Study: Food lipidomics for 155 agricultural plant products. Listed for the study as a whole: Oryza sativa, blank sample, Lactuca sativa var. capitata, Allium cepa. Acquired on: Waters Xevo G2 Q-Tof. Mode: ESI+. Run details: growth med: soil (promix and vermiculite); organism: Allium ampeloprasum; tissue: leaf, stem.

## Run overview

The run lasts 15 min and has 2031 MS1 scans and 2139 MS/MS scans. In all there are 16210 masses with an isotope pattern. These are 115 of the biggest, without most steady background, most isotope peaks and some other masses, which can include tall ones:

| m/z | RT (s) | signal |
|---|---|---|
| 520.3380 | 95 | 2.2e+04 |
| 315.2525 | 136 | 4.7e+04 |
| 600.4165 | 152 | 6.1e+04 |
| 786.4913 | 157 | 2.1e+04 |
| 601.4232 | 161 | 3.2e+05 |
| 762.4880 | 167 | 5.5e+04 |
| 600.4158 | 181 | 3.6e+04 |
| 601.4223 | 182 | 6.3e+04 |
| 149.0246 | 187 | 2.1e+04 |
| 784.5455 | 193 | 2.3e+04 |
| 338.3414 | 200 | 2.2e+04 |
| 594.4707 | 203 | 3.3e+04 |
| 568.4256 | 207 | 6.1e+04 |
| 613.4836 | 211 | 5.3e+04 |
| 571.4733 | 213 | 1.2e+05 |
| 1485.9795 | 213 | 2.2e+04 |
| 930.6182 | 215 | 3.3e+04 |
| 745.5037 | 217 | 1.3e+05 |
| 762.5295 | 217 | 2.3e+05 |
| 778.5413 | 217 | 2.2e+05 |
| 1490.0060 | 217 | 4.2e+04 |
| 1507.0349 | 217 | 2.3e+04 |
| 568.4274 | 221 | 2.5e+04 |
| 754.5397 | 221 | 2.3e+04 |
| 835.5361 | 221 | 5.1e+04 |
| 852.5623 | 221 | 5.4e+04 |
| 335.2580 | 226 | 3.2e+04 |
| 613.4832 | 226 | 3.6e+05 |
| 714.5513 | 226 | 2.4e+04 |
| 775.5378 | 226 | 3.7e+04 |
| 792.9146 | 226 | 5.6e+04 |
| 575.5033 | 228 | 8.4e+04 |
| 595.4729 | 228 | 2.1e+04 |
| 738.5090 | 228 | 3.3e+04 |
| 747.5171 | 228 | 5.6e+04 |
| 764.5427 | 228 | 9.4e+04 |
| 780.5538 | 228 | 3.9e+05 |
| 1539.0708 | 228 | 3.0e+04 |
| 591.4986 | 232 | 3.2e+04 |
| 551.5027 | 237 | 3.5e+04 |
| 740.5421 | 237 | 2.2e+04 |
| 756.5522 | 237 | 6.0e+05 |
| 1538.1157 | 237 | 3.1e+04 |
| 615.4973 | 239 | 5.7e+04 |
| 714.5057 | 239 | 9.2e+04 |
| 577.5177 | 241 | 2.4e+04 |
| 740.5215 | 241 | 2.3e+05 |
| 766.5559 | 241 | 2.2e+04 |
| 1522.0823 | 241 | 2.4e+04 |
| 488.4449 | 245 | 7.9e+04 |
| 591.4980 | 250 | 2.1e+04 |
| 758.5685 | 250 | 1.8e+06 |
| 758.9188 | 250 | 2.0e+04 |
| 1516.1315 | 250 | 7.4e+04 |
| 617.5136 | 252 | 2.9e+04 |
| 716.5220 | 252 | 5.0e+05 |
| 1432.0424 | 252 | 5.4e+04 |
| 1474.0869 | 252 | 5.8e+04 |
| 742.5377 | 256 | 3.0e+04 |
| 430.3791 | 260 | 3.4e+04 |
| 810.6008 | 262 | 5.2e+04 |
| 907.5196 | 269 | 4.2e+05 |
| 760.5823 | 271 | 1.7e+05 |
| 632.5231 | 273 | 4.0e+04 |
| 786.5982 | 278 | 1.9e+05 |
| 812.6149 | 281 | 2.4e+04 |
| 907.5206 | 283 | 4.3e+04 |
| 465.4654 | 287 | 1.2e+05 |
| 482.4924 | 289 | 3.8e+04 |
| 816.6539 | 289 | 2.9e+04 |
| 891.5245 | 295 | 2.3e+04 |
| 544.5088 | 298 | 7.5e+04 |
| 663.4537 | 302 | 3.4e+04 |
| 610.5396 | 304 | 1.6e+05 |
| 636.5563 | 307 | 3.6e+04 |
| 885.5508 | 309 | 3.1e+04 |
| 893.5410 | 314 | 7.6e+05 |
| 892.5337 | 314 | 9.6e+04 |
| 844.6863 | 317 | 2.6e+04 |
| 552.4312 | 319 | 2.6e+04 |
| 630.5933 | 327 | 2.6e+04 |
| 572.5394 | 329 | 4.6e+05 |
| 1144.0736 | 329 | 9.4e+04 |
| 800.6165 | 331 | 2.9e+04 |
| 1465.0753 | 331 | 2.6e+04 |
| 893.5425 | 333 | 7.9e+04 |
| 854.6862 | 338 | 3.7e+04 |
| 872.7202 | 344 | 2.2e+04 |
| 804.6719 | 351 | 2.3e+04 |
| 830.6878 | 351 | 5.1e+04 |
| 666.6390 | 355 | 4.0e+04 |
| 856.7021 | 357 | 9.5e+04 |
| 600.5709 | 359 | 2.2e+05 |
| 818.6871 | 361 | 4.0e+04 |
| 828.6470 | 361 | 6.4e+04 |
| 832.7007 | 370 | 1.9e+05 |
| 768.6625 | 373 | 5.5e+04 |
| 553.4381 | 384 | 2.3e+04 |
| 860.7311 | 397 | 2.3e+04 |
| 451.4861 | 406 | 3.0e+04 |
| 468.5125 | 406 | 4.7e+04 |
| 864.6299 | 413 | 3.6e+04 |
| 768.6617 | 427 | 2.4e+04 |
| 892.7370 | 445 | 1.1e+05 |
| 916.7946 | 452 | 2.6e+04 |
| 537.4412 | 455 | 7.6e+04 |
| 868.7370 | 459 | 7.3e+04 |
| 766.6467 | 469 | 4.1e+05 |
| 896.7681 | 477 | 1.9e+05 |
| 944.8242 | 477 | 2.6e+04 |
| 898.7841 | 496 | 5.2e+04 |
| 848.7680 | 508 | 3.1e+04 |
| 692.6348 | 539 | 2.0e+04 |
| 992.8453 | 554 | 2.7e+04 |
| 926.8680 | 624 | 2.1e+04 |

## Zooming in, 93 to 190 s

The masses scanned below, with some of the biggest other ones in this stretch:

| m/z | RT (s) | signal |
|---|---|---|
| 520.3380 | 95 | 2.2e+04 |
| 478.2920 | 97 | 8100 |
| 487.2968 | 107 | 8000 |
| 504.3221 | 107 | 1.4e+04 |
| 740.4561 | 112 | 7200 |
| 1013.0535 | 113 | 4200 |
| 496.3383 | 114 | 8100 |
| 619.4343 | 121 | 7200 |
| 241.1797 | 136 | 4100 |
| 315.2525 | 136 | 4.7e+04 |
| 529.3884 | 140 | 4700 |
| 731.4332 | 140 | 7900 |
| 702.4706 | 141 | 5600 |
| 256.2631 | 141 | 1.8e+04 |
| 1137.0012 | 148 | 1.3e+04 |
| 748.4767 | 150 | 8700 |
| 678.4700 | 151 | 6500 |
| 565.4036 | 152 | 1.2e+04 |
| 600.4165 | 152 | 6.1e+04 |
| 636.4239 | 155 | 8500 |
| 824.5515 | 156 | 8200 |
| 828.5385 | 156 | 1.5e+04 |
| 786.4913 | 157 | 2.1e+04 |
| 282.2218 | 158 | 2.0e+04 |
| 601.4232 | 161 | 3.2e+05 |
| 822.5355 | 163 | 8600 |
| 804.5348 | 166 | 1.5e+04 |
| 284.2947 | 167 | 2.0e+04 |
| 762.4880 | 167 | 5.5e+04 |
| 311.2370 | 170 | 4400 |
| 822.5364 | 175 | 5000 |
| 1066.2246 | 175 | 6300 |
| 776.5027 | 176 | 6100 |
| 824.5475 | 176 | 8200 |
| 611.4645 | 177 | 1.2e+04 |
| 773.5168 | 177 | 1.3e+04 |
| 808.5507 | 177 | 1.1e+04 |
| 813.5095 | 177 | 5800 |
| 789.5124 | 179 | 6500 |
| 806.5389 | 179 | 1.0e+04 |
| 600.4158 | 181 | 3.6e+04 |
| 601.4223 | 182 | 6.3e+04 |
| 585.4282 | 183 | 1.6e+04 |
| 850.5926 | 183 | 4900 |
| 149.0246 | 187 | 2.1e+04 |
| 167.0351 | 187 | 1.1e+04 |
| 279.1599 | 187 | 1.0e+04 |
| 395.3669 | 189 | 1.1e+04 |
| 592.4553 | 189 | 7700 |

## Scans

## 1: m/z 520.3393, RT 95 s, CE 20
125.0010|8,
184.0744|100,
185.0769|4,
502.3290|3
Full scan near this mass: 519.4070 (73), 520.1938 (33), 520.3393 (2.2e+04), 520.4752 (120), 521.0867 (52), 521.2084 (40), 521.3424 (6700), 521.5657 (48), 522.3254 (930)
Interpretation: C26H51NO7P+; most likely C26H50NO7P as [M+H]+. No structure assigned. Likely class: Glycerophospholipids.
Peaks: 184.0744 = C5H15NO4P+

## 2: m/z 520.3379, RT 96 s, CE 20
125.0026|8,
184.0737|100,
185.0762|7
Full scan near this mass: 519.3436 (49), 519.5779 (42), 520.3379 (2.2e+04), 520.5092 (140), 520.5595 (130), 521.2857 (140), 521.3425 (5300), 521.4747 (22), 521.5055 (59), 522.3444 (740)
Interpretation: Probably LPC 18:2, C26H50NO7P, as [M+H]+.
Peaks: 184.0737 = C5H15NO4P+

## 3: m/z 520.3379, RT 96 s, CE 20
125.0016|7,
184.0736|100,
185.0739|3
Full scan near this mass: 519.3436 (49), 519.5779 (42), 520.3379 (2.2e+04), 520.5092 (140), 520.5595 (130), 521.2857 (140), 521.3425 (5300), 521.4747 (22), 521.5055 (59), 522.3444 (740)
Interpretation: Probably LPC 18:2, C26H50NO7P, as [M+H]+.
Peaks: 184.0736 = C5H15NO4P+

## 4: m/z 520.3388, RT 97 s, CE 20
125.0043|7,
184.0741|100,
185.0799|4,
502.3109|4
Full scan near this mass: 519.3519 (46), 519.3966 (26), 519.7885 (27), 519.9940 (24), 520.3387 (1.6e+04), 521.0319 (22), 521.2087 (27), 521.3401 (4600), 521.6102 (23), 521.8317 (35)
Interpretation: C26H51NO7P+; most likely C26H50NO7P as [M+H]+. No structure assigned. Likely class: Glycerophospholipids.
Peaks: 184.0741 = C5H15NO4P+

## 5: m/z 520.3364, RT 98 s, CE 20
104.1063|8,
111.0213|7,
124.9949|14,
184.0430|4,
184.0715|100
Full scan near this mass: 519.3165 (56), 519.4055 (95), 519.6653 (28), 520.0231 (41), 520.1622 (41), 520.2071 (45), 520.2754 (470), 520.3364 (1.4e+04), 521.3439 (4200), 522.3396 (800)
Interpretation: Ion formula C26H51NO7P+; adduct and structure open.

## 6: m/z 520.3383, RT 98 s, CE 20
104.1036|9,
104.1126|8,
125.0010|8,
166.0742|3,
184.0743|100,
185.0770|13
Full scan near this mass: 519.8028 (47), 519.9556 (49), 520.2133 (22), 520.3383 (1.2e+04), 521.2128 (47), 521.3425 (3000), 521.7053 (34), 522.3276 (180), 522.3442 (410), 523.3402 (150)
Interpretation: Probably LPC 18:2, C26H50NO7P, as [M+H]+. A better scan would help confirm this.
Peaks: 184.0743 = C5H15NO4P+

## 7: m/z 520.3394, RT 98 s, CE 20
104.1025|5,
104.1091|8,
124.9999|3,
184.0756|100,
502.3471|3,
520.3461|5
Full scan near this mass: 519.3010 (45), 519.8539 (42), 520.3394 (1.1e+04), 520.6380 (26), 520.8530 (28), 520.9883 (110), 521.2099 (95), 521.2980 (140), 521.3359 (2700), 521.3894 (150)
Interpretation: Probably LPC 18:2, C26H50NO7P, as [M+H]+. A better scan would help confirm this.
Peaks: 184.0756 = C12H10NO+

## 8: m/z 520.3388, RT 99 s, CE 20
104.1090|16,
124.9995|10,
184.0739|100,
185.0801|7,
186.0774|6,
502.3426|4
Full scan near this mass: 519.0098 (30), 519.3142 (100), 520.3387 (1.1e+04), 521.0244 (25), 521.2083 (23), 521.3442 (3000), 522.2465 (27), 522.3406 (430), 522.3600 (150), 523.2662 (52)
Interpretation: Probably LPC 18:2, C26H50NO7P, as [M+H]+. A better scan would help confirm this.
Peaks: 184.0739 = C5H15NO4P+; 124.9995 = C2H6O4P+

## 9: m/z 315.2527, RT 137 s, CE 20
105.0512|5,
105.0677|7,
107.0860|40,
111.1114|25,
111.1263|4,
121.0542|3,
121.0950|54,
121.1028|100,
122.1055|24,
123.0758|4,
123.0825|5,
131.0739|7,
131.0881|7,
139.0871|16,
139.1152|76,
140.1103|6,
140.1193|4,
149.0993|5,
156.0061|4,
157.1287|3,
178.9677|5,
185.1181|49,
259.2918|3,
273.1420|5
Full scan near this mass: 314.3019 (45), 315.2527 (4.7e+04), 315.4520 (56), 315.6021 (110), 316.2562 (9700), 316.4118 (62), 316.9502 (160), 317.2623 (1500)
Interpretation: Ion formula C18H35O4+; adduct and structure open. Much of the strong signal is not assigned to this ion.

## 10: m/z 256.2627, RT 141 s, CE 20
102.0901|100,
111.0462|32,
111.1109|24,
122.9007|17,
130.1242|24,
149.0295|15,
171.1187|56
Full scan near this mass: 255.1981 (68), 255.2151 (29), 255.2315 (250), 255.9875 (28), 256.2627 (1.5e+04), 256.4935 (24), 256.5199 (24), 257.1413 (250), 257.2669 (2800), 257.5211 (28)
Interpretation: Best ion formula, uncertain: C16H34NO+. A better scan would help confirm this. Much of the strong signal is not assigned to this ion.

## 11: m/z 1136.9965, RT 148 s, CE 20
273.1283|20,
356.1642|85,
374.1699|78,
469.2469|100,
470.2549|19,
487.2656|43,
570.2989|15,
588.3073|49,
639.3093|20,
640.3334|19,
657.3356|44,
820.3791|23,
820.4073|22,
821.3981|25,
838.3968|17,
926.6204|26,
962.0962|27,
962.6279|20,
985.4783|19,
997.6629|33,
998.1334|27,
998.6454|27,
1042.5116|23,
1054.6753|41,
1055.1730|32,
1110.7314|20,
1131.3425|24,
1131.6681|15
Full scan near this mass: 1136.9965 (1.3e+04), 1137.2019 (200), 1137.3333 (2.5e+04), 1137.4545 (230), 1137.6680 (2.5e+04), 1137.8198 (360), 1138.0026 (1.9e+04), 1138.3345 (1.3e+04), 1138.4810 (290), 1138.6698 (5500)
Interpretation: Likely multiply charged ion. This ion alone may not settle the call. The spectrum may be mixed.

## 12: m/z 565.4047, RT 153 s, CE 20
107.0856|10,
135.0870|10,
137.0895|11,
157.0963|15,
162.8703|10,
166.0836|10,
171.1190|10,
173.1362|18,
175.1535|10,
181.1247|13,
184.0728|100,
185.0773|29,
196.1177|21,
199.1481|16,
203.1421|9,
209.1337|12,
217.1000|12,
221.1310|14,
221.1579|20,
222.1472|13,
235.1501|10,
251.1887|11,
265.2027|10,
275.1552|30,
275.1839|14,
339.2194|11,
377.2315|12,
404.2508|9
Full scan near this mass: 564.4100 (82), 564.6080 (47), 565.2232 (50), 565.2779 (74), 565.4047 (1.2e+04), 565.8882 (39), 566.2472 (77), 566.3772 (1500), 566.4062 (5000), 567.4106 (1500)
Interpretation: Low-mass fragments fit 107.0856 C8H11+.

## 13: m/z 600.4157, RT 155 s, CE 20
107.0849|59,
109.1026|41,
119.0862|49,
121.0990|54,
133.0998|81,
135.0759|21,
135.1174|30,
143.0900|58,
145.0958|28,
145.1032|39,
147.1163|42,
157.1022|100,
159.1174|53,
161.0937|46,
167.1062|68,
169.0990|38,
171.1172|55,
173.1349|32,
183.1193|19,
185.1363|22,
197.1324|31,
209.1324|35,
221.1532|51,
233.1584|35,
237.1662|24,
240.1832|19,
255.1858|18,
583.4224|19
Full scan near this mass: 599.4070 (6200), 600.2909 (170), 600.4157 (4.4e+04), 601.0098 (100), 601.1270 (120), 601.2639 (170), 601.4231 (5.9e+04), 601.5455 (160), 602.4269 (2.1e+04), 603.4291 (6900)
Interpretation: Low-mass fragments fit 171.1172 C13H15+, 159.1174 C12H15+, 147.1163 C11H15+, 135.1174 C10H15+, 119.0862 C9H11+, 107.0849 C8H11+.

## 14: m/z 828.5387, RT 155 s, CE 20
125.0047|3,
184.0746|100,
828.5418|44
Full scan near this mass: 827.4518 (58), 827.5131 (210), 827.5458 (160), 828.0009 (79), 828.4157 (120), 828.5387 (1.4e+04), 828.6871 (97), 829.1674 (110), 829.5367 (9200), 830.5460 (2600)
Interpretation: Best ion formula, uncertain: C44H79NO11P+. A better scan would help confirm this.

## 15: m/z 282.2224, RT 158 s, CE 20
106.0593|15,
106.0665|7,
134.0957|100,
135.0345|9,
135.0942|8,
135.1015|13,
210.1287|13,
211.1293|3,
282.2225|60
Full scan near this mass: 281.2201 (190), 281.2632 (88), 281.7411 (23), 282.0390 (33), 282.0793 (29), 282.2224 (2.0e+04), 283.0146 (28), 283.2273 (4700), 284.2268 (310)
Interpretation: C20H28N+; most likely C20H27N as [M+H]+. No structure assigned. Likely class: Benzene and substituted derivatives. A better scan would help confirm this.
Peaks: 282.2225 = C20H28N+ (precursor); 210.1287 = C15H16N+ (loss of C5H12); 134.0957 = C9H12N+
Chance of each structure for C20H27N [M+H]+: N-phenyl-4-(2,4,4-trimethylpentan-2-yl)aniline, CC(C)(C)CC(C)(C)c1ccc(Nc2ccccc2)cc1, p=0.29; DBDPA, CC(C)(C)c1ccc(Nc2ccc(C(C)(C)C)cc2)cc1, p=0.03; something else, p=0.68

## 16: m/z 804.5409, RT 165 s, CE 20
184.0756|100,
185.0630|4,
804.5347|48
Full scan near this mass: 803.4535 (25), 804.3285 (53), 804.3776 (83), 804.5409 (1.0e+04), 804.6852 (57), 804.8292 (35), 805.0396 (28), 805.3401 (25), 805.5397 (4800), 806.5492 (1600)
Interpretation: Best ion formula, uncertain: C42H79NO11P+.
Peaks: 804.5347 = C42H79NO11P+ (precursor); 184.0756 = C12H10NO+

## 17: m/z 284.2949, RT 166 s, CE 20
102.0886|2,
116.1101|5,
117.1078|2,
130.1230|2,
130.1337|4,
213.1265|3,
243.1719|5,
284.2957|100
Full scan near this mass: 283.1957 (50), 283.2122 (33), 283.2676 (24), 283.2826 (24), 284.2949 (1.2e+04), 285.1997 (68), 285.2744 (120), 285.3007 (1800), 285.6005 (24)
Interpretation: Best ion formula, uncertain: C18H38NO+.

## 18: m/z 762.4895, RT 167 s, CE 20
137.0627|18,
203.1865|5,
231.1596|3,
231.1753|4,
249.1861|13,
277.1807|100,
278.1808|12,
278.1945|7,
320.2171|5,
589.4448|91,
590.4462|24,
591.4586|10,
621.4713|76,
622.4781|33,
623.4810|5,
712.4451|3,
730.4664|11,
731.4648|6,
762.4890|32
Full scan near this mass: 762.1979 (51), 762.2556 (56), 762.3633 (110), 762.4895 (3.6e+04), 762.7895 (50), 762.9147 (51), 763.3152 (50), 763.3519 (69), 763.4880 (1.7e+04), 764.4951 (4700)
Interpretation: A weak lead: PE 34:3;O3, C39H72NO11P, [M+H]+.
Peaks: 762.4890 = C39H73NO11P+ (precursor); 730.4664 = C38H69NO10P+ (loss of CH4O); 622.4781 = C33H69NO7P+; 621.4713 = C37H65O7+; 591.4586 = C36H63O6+; 589.4448 = C36H61O6+; 277.1807 = C17H25O3+; 249.1861 = C16H25O2+; 231.1753 = C16H23O+

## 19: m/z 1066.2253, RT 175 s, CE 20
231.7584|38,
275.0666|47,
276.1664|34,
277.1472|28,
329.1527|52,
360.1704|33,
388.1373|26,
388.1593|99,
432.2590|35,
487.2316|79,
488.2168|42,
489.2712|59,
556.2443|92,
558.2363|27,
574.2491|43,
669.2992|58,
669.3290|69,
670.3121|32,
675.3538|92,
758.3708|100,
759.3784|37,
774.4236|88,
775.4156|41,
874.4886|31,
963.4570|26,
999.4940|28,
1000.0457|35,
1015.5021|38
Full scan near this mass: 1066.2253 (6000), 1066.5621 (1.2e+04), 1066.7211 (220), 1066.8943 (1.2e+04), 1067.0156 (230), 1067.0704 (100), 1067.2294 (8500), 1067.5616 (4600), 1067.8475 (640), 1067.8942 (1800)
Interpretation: Likely multiply charged ion. This ion alone may not settle the call. The spectrum may be mixed.

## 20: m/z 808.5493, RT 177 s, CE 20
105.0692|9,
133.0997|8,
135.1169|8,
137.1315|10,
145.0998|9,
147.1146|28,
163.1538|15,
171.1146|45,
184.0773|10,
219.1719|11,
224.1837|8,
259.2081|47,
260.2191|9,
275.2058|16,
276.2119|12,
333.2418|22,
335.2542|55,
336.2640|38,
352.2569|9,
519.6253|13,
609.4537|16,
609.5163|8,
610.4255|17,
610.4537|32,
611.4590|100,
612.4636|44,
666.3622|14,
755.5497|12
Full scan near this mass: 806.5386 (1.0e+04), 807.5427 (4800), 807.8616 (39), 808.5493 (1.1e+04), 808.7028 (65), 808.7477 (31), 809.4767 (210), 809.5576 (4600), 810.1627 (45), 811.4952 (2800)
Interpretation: Best ion formula, uncertain: C45H79NO9P+. A better scan would help confirm this.

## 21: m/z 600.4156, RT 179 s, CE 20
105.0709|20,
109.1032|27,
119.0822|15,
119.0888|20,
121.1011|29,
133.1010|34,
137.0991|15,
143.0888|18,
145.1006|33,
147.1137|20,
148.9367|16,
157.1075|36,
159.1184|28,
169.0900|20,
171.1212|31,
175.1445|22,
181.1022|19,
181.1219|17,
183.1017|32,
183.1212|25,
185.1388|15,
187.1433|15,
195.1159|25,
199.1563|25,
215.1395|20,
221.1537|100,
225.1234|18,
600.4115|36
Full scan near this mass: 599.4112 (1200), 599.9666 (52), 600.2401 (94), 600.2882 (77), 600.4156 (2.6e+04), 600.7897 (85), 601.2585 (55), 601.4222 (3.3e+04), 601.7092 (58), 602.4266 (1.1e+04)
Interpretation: Low-mass fragments fit 157.1075 C6H13N4O+, 145.1006 C11H13+, 133.1010 C10H13+, 121.1011 C9H13+.

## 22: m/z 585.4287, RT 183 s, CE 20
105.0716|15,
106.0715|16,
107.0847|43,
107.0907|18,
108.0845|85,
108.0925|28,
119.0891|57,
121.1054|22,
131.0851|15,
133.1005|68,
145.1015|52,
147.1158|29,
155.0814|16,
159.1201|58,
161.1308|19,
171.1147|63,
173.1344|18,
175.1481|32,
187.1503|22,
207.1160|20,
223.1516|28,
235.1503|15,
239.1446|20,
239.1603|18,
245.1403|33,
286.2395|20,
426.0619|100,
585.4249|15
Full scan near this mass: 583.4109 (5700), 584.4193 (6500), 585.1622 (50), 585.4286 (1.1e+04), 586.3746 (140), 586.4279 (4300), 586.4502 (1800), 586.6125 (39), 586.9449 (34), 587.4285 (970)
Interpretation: Best ion formula, uncertain: C40H57O3+. Much of the strong signal is not assigned to this ion.

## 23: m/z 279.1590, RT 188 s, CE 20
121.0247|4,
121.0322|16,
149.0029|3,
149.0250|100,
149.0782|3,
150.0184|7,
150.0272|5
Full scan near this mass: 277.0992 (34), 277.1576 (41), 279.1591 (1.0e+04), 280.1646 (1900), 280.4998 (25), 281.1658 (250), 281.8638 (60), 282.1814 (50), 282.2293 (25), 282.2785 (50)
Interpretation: Ion formula C16H23O4+; adduct and structure open. A better scan would help confirm this. Much of the strong signal is not assigned to this ion.

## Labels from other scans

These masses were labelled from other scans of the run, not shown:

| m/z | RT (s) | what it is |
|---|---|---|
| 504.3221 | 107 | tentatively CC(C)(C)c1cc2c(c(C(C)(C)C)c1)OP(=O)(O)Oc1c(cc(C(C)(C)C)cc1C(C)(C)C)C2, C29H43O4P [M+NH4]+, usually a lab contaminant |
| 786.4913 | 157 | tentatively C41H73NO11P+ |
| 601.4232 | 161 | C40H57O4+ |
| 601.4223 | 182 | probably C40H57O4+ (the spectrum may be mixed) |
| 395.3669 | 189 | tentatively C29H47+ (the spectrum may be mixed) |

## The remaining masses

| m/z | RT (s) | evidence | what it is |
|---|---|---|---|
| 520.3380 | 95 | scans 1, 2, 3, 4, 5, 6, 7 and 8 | likely LPC 18:2, C26H50NO7P [M+H]+ |
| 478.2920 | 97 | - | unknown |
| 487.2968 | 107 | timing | probably [M+H]+ of the molecule that gives 504.3221 (C29H43O4P), usually a lab contaminant |
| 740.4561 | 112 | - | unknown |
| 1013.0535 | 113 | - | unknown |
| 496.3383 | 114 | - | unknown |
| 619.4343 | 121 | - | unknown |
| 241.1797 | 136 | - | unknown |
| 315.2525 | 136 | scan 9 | probably C18H35O4+ (the spectrum may be mixed) |
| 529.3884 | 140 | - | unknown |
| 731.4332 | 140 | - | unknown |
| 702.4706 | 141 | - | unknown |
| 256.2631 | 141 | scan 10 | tentatively C16H34NO+ (the spectrum may be mixed) |
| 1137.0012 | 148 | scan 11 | probably a multiply charged ion |
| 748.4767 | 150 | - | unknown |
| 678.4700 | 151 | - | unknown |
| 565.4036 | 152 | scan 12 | unknown |
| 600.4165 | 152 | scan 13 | unknown |
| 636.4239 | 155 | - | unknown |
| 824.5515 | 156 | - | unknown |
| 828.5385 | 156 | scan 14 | tentatively C44H79NO11P+ |
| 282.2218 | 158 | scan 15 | probably C20H27N [M+H]+ |
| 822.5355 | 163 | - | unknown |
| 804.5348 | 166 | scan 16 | tentatively C42H79NO11P+ |
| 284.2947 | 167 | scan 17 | tentatively C18H38NO+ |
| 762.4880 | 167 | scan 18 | tentatively PE 34:3;O3, C39H72NO11P [M+H]+ |
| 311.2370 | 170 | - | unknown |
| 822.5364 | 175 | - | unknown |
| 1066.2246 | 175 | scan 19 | probably a multiply charged ion |
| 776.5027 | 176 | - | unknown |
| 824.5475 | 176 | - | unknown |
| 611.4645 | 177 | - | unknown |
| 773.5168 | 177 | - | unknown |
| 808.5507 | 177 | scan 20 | tentatively C45H79NO9P+ |
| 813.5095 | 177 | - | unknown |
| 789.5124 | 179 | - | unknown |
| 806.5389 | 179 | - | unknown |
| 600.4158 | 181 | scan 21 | unknown |
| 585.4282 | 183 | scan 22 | tentatively C40H57O3+ (the spectrum may be mixed) |
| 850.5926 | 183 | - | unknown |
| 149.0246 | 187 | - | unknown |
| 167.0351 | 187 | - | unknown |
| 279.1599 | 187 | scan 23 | probably C16H23O4+ (the spectrum may be mixed) |
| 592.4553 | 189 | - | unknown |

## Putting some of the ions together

- At 107 s, 2 masses probably come from one molecule, tentatively CC(C)(C)c1cc2c(c(C(C)(C)C)c1)OP(=O)(O)Oc1c(cc(C(C)(C)C)cc1C(C)(C)C)C2 (C29H43O4P), usually a lab contaminant: 504.3221 [M+NH4]+ and 487.2968 [M+H]+.